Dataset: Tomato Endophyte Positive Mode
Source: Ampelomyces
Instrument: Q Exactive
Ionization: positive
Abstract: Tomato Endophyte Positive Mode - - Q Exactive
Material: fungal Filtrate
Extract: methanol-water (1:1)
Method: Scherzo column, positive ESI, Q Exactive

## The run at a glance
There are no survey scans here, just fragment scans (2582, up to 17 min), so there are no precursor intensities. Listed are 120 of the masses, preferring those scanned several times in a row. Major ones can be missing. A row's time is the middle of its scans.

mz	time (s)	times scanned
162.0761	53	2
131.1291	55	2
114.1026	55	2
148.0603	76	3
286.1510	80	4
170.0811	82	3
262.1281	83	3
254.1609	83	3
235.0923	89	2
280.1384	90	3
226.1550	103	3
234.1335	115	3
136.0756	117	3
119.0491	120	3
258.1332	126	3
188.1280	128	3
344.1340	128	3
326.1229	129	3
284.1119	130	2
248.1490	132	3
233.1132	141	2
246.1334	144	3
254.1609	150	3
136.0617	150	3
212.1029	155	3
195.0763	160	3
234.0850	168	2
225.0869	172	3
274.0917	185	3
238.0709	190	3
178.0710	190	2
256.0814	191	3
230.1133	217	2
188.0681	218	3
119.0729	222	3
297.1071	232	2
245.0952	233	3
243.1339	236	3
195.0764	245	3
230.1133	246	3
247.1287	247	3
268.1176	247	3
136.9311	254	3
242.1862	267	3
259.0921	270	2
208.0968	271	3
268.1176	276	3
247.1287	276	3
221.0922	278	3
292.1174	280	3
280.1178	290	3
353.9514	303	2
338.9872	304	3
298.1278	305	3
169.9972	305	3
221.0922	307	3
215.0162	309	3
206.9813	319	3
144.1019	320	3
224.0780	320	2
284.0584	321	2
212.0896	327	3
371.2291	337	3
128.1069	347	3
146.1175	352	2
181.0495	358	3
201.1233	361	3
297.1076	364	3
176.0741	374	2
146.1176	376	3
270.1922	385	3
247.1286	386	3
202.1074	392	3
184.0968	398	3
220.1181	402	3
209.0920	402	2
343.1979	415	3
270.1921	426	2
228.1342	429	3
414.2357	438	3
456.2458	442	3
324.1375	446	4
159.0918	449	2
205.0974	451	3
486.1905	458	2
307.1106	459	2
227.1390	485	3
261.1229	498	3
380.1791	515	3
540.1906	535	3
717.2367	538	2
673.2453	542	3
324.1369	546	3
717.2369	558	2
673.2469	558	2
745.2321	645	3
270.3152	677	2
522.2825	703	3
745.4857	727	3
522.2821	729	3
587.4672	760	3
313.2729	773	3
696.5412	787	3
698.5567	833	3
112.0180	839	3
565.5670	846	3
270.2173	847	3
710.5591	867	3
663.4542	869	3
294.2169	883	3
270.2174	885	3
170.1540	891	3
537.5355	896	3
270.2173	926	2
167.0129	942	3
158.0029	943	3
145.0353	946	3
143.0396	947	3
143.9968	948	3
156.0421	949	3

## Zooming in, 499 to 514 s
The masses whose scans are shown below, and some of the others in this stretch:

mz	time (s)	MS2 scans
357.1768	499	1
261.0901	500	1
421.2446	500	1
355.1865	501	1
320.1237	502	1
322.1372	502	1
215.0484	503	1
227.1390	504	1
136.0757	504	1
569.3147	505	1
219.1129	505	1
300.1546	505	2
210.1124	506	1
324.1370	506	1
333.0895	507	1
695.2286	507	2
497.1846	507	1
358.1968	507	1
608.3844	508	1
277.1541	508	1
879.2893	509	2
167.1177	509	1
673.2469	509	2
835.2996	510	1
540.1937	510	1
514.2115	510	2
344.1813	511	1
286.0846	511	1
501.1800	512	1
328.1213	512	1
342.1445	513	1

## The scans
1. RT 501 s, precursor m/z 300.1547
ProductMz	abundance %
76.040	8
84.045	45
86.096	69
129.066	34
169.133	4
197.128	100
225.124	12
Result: C13H22N3O5+; most likely C13H21N3O5 as [M+H]+. No structure assigned.
Peak formulas, by exact mass: 225.124 C11H17N2O3+ (C2H5NO2 lost) | 197.128 C10H17N2O2+ | 129.066 C5H9N2O2+ | 86.096 C5H12N+ | 84.045 C4H6NO+ | 76.040 C2H6NO2+

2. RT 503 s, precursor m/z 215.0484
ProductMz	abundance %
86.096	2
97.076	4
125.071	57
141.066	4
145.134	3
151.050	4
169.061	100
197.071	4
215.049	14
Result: Tentative composition C8H11N2O3S+.
Peak formulas, by exact mass: 215.049 C8H11N2O3S+ precursor | 169.061 C7H9N2O3+ (CH2S lost) | 141.066 C6H9N2O2+ (C2H2OS lost) | 125.071 C6H9N2O+ (C2H2O2S lost) | 97.076 C5H9N2+

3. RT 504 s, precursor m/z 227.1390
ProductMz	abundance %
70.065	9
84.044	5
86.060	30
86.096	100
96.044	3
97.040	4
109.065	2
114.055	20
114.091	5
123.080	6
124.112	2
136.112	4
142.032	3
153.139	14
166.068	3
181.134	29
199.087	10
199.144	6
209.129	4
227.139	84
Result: C11H19N2O3+; most likely C11H18N2O3 as [M+H]+. No structure assigned.
Peak formulas, by exact mass: 227.139 C11H19N2O3+ precursor | 199.144 C10H19N2O2+ (CO lost) | 181.134 C10H17N2O+ (CH2O2 lost) | 153.139 C9H17N2+ (C2H2O3 lost) | 136.112 C9H14N+ (C2H5NO3 lost) | 123.080 C8H11O+ | 114.091 C6H12NO+ | 114.055 C5H8NO2+ | 86.096 C5H12N+ | 86.060 C4H8NO+ | 84.044 C4H6NO+ | 70.065 C4H8N+
Structure candidates for C11H18N2O3 [M+H]+, most likely first: CC(C)CC1NC(=O)C2C(O)CCN2C1=O: 0.27 | cyclo(L-Leu-L-4-Hyp), CC(C)CC1NC(=O)C2CC(O)CN2C1=O: 0.12 | cyclo(2-Hydroxy-Pro-Leu), CC(C)CC1NC(=O)C2(O)CCCN2C1=O: 0.09 | CCC(C)C1NC(=O)C2C(O)CCN2C1=O: 0.06 | CC(C)CC1N=C(O)C2CCC(O)N2C1=O: 0.06 | not listed: 0.40

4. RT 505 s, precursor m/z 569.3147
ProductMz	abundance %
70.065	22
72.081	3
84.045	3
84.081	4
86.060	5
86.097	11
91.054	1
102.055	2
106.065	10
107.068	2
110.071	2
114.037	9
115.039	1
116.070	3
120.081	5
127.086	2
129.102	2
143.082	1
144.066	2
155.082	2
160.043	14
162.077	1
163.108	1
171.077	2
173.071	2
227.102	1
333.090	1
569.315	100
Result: By mass alone: 171.077 C7H11N2O3+, 155.082 C7H11N2O2+, 144.066 C6H10NO3+, 129.102 C6H13N2O+, 127.086 C6H11N2O+, 120.081 C8H10N+, 116.070 C5H10NO2+, 110.071 C5H8N3+, 106.065 C7H8N+, 102.055 C4H8NO2+, 86.097 C5H12N+, 86.060 C4H8NO+, 84.081 C5H10N+, 84.045 C4H6NO+, 72.081 C4H10N+, 70.065 C4H8N+. Often a marker: 120.081 (phenylalanine immonium), 86.097 (leucine or isoleucine immonium), 84.081 (lysine or pipecolate immonium); isomers are possible.

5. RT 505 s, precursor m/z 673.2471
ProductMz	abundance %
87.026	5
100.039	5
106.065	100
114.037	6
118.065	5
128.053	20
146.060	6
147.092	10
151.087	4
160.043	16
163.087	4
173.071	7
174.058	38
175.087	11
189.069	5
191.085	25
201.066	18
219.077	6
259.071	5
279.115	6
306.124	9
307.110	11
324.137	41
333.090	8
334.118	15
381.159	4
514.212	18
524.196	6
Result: Tentatively CC1(C)SC(CNC(=O)C(NC(=O)C(NC(=O)C(N)c2ccccc2)C2NC(C(=O)O)C(C)(C)S2)c2ccccc2)NC1C(=O)O or a related isomer (C31H40N6O7S2, [M+H]+).
Peak formulas, by exact mass: 514.212 C25H32N5O5S+ | 219.077 C11H11N2O3+ | 175.087 C10H11N2O+ | 174.058 C7H12NO2S+ | 173.071 C10H9N2O+ | 160.043 C6H10NO2S+ | 151.087 C8H11N2O+ | 147.092 C9H11N2+ | 146.060 C9H8NO+ | 128.053 C6H10NS+ | 118.065 C8H8N+ | 114.037 C5H8NS+ | 106.065 C7H8N+ | 100.039 C4H6NO2+ | 87.026 C4H7S+
Structure candidates for C31H40N6O7S2 [M+H]+, most likely first: CC1(C)SC(CNC(=O)C(NC(=O)C(NC(=O)C(N)c2ccccc2)C2NC(C(=O)O)C(C)(C)S2)c2ccccc2)NC1C(=O)O: 0.41 | not listed: 0.59

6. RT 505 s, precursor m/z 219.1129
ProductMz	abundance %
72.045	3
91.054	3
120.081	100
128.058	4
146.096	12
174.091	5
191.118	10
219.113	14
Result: Composition C12H15N2O2+; not identified further.
Peak formulas, by exact mass: 219.113 C12H15N2O2+ precursor | 191.118 C11H15N2O+ (CO lost) | 174.091 C11H12NO+ (CH3NO lost) | 146.096 C10H12N+ (C2H3NO2 lost) | 120.081 C8H10N+ (C4H5NO2 lost)

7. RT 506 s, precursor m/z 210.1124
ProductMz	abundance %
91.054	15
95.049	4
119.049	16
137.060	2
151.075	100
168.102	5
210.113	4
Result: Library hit: COc1cc(CCNC(C)=O)ccc1O; C11H15NO3; [M+H]+.
Peak formulas, by exact mass: 210.113 C11H16NO3+ precursor | 168.102 C9H14NO2+ (C2H2O lost) | 151.075 C9H11O2+ (piece *CCc1ccc(O)c(OC)c1) | 137.060 C8H9O2+ (piece *Cc1ccc(O)c(OC)c1) | 119.049 C8H7O+ (C3H9NO2 lost) | 95.049 C6H7O+ | 91.054 C7H7+ benzyl/tropylium

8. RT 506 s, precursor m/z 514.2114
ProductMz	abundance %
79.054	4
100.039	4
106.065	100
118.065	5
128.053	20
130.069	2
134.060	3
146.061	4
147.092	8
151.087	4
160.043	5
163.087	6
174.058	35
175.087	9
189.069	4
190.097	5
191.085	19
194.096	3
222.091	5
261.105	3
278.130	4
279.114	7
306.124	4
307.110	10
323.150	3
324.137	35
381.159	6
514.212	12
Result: C25H32N5O5S+; most likely C25H31N5O5S as [M+H]+. No structure assigned.
Peak formulas, by exact mass: 514.212 C25H32N5O5S+ precursor | 381.159 C17H25N4O4S+ | 191.085 C7H15N2O2S+ | 190.097 C10H12N3O+ | 175.087 C10H11N2O+ | 174.058 C7H12NO2S+ | 163.087 C9H11N2O+ | 160.043 C6H10NO2S+ | 151.087 C8H11N2O+ | 147.092 C9H11N2+ | 128.053 C6H10NS+ | 118.065 C8H8N+ | 106.065 C7H8N+ | 100.039 C4H6NO2+
Structure candidates for C25H31N5O5S [M+H]+, most likely first: CC1(C)SC(CNC(=O)C(NC(=O)CNC(=O)C(N)c2ccccc2)c2ccccc2)NC1C(=O)O (in silico): 0.11 | not listed: 0.89

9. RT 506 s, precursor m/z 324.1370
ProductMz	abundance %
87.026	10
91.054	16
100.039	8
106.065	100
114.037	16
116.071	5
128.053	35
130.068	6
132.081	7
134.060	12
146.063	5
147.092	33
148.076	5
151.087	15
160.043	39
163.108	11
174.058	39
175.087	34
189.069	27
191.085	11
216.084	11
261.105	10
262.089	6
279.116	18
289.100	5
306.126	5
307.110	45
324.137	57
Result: Composition C15H22N3O3S+; not identified further. Class: Carboxylic acids and derivatives.
Peak formulas, by exact mass: 324.137 C15H22N3O3S+ precursor | 307.110 C15H19N2O3S+ (NH3 lost) | 306.126 C15H20N3O2S+ (H2O lost) | 289.100 C15H17N2O2S+ (H2O + NH3 lost) | 279.116 C14H19N2O2S+ (CH3NO lost) | 262.089 C14H16NO2S+ (CH6N2O lost) | 261.105 C14H17N2OS+ (CH5NO2 lost) | 216.084 C13H14NS+ | 191.085 C7H15N2O2S+ | 189.069 C7H13N2O2S+ | 175.087 C10H11N2O+ | 174.058 C7H12NO2S+ | 163.108 C6H15N2O3+ | 160.043 C6H10NO2S+ | 151.087 C8H11N2O+ | 148.076 C9H10NO+ | 147.092 C9H11N2+ | 146.063 C6H12NOS+ | 134.060 C8H8NO+ | 132.081 C9H10N+ | 130.068 C6H12NS+ | 128.053 C6H10NS+ | 116.071 C5H10NO2+ | 114.037 C5H8NS+ | 106.065 C7H8N+ | 100.039 C4H6NO2+ | 91.054 C7H7+ | 87.026 C4H7S+

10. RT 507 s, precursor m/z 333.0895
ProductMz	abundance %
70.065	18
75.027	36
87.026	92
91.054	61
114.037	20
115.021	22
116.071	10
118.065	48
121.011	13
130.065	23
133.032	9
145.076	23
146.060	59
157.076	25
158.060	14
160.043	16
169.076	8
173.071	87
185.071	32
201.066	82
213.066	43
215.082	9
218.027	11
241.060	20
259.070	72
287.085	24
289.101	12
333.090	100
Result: Tentative composition C16H17N2O4S+.
Peak formulas, by exact mass: 333.090 C16H17N2O4S+ precursor | 289.101 C15H17N2O2S+ (CO2 lost) | 287.085 C15H15N2O2S+ (CH2O2 lost) | 259.070 C13H11N2O4+ (C3H6S lost) | 241.060 C13H9N2O3+ (C3H8OS lost) | 218.027 C11H8NO2S+ | 215.082 C12H11N2O2+ | 213.066 C12H9N2O2+ | 201.066 C11H9N2O2+ | 185.071 C11H9N2O+ | 173.071 C10H9N2O+ | 169.076 C11H9N2+ | 160.043 C6H10NO2S+ | 158.060 C10H8NO+ | 157.076 C10H9N2+ | 146.060 C9H8NO+ | 145.076 C9H9N2+ | 133.032 C5H9O2S+ | 130.065 C9H8N+ | 121.011 C7H5S+ | 118.065 C8H8N+ | 116.071 C5H10NO2+ | 115.021 C5H7OS+ | 114.037 C5H8NS+ | 91.054 C7H7+ | 87.026 C4H7S+ | 75.027 C3H7S+ | 70.065 C4H8N+

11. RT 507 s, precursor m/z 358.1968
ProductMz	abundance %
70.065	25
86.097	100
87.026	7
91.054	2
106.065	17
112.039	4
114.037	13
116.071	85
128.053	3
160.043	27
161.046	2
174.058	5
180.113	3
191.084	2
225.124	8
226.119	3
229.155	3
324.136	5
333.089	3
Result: C16H28N3O6+; most likely C16H27N3O6 as [M+H]+. No structure assigned.
Peak formulas, by exact mass: 225.124 C11H17N2O3+ | 116.071 C5H10NO2+ | 106.065 C7H8N+ | 86.097 C5H12N+ | 70.065 C4H8N+

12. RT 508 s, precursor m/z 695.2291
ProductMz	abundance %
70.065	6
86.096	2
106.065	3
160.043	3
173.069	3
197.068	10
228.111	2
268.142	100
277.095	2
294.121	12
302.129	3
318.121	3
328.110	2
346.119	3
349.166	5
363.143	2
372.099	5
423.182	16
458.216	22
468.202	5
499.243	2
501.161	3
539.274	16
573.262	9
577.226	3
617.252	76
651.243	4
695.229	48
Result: Appears at about the same time as scan 5, and the two masses fit one molecule, C31H40N6O7S2, as [M+H]+ there and [M+Na]+ here. That would make the ion C31H40N6NaO7S2+.
Peak formulas, by exact mass: 695.229 C31H40N6NaO7S2+ precursor | 617.252 C30H38N6NaO5S+ (CH2O2S lost) | 573.262 C29H38N6NaO3S+ | 268.142 C14H19N3NaO+ | 197.068 C10H10N2NaO+ | 70.065 C4H8N+
Structure candidates for C31H40N6O7S2 [M+Na]+, most likely first: CC1(C)SC(CNC(=O)C(NC(=O)C(NC(=O)C(N)c2ccccc2)C2NC(C(=O)O)C(C)(C)S2)c2ccccc2)NC1C(=O)O: 0.48 | CN(C(=O)C(NC(=O)C(NC(=O)C(N)c1ccccc1)C1NC(C(=O)O)C(C)(C)S1)c1ccccc1)C1NC(C(=O)O)C(C)(C)S1: 0.07 | not listed: 0.45

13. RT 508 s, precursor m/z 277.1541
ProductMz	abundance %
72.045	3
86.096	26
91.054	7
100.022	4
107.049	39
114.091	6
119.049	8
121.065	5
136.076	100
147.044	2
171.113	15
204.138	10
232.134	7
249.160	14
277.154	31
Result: [M+H]+ of Cyclo(Tyr-Leu) (C15H20N2O3); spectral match. CC(C)CC1NC(=O)C(Cc2ccc(O)cc2)NC1=O No standard was run, so an isomer is possible.
Peak formulas, by exact mass: 277.154 C15H21N2O3+ precursor | 249.160 C14H21N2O2+ (CO lost) | 232.134 C14H18NO2+ (CH3NO lost) | 204.138 C13H18NO+ (C2H3NO2 lost) | 171.113 C8H15N2O2+ | 147.044 C9H7O2+ | 136.076 C8H10NO+ | 121.065 C8H9O+ | 119.049 C8H7O+ | 114.091 C6H12NO+ | 107.049 C7H7O+ | 91.054 C7H7+ | 86.096 C5H12N+ | 72.045 C3H6NO+

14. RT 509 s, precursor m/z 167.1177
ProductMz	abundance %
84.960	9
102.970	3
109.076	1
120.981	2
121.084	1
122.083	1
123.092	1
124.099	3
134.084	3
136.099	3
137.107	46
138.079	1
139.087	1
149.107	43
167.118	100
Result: Composition C9H15N2O+; not identified further.
Peak formulas, by exact mass: 167.118 C9H15N2O+ precursor | 149.107 C9H13N2+ (H2O lost) | 137.107 C8H13N2+ (CH2O lost)

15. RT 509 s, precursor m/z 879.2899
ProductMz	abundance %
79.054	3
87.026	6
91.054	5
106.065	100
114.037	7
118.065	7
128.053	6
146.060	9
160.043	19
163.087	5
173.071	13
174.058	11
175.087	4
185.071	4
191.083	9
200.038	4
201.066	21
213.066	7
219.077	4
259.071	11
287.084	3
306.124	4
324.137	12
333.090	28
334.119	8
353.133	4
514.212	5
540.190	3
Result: By mass alone: 118.065 C8H8N+, 106.065 C7H8N+.

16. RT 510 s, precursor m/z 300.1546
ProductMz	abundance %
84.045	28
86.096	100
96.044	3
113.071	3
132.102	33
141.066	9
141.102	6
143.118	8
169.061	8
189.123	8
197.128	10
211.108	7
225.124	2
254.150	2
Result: Composition C13H22N3O5+; not identified further.
Peak formulas, by exact mass: 211.108 C10H15N2O3+ (C3H7NO2 lost) | 197.128 C10H17N2O2+ | 189.123 C8H17N2O3+ | 169.061 C7H9N2O3+ | 143.118 C7H15N2O+ | 141.102 C7H13N2O+ | 141.066 C6H9N2O2+ | 132.102 C6H14NO2+ | 86.096 C5H12N+ | 84.045 C4H6NO+

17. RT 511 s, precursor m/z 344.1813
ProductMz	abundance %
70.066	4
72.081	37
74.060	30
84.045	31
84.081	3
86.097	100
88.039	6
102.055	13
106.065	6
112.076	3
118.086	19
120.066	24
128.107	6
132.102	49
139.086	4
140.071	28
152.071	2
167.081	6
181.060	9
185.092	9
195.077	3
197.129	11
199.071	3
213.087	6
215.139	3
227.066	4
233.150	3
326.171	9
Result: Composition C15H26N3O6+; not identified further.
Peak formulas, by exact mass: 326.171 C15H24N3O5+ (H2O lost) | 213.087 C9H13N2O4+ | 197.129 C10H17N2O2+ | 185.092 C8H13N2O3+ | 181.060 C8H9N2O3+ | 167.081 C8H11N2O2+ | 140.071 C7H10NO2+ | 132.102 C6H14NO2+ | 128.107 C7H14NO+ | 120.066 C4H10NO3+ | 118.086 C5H12NO2+ | 106.065 C7H8N+ | 102.055 C4H8NO2+ | 88.039 C3H6NO2+ | 86.097 C5H12N+ | 84.045 C4H6NO+ | 74.060 C3H8NO+ | 72.081 C4H10N+ | 70.066 C4H8N+

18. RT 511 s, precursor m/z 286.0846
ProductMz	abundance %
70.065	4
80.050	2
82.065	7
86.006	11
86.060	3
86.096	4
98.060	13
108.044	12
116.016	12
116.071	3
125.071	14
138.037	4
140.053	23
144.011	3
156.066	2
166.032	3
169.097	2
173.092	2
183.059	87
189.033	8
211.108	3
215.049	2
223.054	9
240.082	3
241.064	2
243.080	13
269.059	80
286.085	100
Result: Tentative composition C11H16N3O4S+.
Peak formulas, by exact mass: 286.085 C11H16N3O4S+ precursor | 269.059 C11H13N2O4S+ (NH3 lost) | 243.080 C10H15N2O3S+ (HNCO lost) | 223.054 C10H11N2O2S+ (CH5NO2 lost) | 189.033 C6H9N2O3S+ (C5H7NO lost) | 183.059 C8H11N2OS+ | 140.053 C7H10NS+ | 138.037 C7H8NS+ | 125.071 C6H9N2O+ | 116.016 C4H6NOS+ | 108.044 C6H6NO+ | 98.060 C5H8NO+ | 86.096 C5H12N+ | 86.006 C3H4NS+ | 82.065 C5H8N+ | 70.065 C4H8N+

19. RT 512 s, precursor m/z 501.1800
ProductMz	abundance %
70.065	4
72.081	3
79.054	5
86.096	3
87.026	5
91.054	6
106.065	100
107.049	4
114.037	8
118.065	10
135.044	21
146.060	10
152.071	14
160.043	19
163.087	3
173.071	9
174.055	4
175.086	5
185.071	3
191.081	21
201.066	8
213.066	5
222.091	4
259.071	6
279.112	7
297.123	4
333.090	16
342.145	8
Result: Tentative composition C24H29N4O6S+.
Peak formulas, by exact mass: 342.145 C18H20N3O4+ | 333.090 C16H17N2O4S+ | 191.081 C10H11N2O2+ | 175.086 C10H11N2O+ | 174.055 C10H8NO2+ | 173.071 C10H9N2O+ | 160.043 C6H10NO2S+ | 152.071 C8H10NO2+ | 146.060 C9H8NO+ | 135.044 C8H7O2+ | 118.065 C8H8N+ | 114.037 C5H8NS+ | 107.049 C7H7O+ | 106.065 C7H8N+ | 91.054 C7H7+ | 87.026 C4H7S+ | 79.054 C6H7+

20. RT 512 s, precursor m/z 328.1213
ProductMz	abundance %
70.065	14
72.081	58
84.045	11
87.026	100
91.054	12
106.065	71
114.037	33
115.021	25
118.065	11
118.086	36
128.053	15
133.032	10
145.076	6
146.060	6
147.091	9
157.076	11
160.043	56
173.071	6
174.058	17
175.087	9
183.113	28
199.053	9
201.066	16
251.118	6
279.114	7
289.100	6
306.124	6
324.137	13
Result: By mass alone: 157.076 C10H9N2+, 147.091 C9H11N2+, 145.076 C9H9N2+, 118.086 C5H12NO2+, 118.065 C8H8N+, 106.065 C7H8N+, 91.054 C7H7+, 84.045 C4H6NO+, 72.081 C4H10N+, 70.065 C4H8N+. Ranked ion formulas (unconfirmed): C15H22NO5S+ 0.29.

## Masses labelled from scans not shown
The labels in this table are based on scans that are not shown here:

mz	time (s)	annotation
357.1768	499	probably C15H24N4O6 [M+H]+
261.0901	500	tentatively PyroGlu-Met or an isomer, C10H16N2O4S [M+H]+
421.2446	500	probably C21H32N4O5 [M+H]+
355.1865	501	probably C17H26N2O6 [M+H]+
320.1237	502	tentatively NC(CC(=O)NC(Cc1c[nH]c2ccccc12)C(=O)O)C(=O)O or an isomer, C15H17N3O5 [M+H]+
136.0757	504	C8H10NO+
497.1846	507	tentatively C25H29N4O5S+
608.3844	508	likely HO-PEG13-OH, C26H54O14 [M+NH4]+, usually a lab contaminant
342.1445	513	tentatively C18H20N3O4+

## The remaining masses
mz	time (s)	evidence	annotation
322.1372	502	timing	probably [M+Na]+ of the molecule that gives 300.1546 (C13H21N3O5)
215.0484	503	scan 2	tentatively C8H11N2O3S+
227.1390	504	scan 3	probably C11H18N2O3 [M+H]+
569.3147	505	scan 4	not assigned
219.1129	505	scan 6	C12H15N2O2+
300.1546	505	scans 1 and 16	probably C13H21N3O5 [M+H]+
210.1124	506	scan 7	putatively COc1cc(CCNC(C)=O)ccc1O, C11H15NO3 [M+H]+
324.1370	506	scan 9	C15H22N3O3S+
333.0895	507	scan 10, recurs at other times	tentatively C16H17N2O4S+ (perhaps background, or a peak's tail)
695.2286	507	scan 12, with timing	probably [M+Na]+ of the molecule that gives 673.2469 (C31H40N6O7S2)
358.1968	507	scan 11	probably C16H27N3O6 [M+H]+
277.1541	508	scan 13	putatively Cyclo(Tyr-Leu) or an isomer, C15H20N2O3 [M+H]+
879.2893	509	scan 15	not assigned
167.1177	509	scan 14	C9H15N2O+
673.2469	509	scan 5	tentatively CC1(C)SC(CNC(=O)C(NC(=O)C(NC(=O)C(N)c2ccccc2)C2NC(C(=O)O)C(C)(C)S2)c2ccccc2)NC1C(=O)O or an isomer, C31H40N6O7S2 [M+H]+
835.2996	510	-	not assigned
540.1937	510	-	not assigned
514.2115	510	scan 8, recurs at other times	probably C25H31N5O5S [M+H]+ (perhaps background, or a peak's tail)
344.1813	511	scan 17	C15H26N3O6+
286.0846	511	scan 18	tentatively C11H16N3O4S+
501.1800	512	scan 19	tentatively C24H29N4O6S+
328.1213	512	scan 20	not assigned

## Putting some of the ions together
- At 505 s, 2 masses probably come from one molecule, C13H21N3O5: 300.1546 [M+H]+ and 322.1372 [M+Na]+.
- At 509 s, 2 masses probably come from one molecule, tentatively CC1(C)SC(CNC(=O)C(NC(=O)C(NC(=O)C(N)c2ccccc2)C2NC(C(=O)O)C(C)(C)S2)c2ccccc2)NC1C(=O)O or an isomer (C31H40N6O7S2): 673.2469 [M+H]+ and 695.2286 [M+Na]+.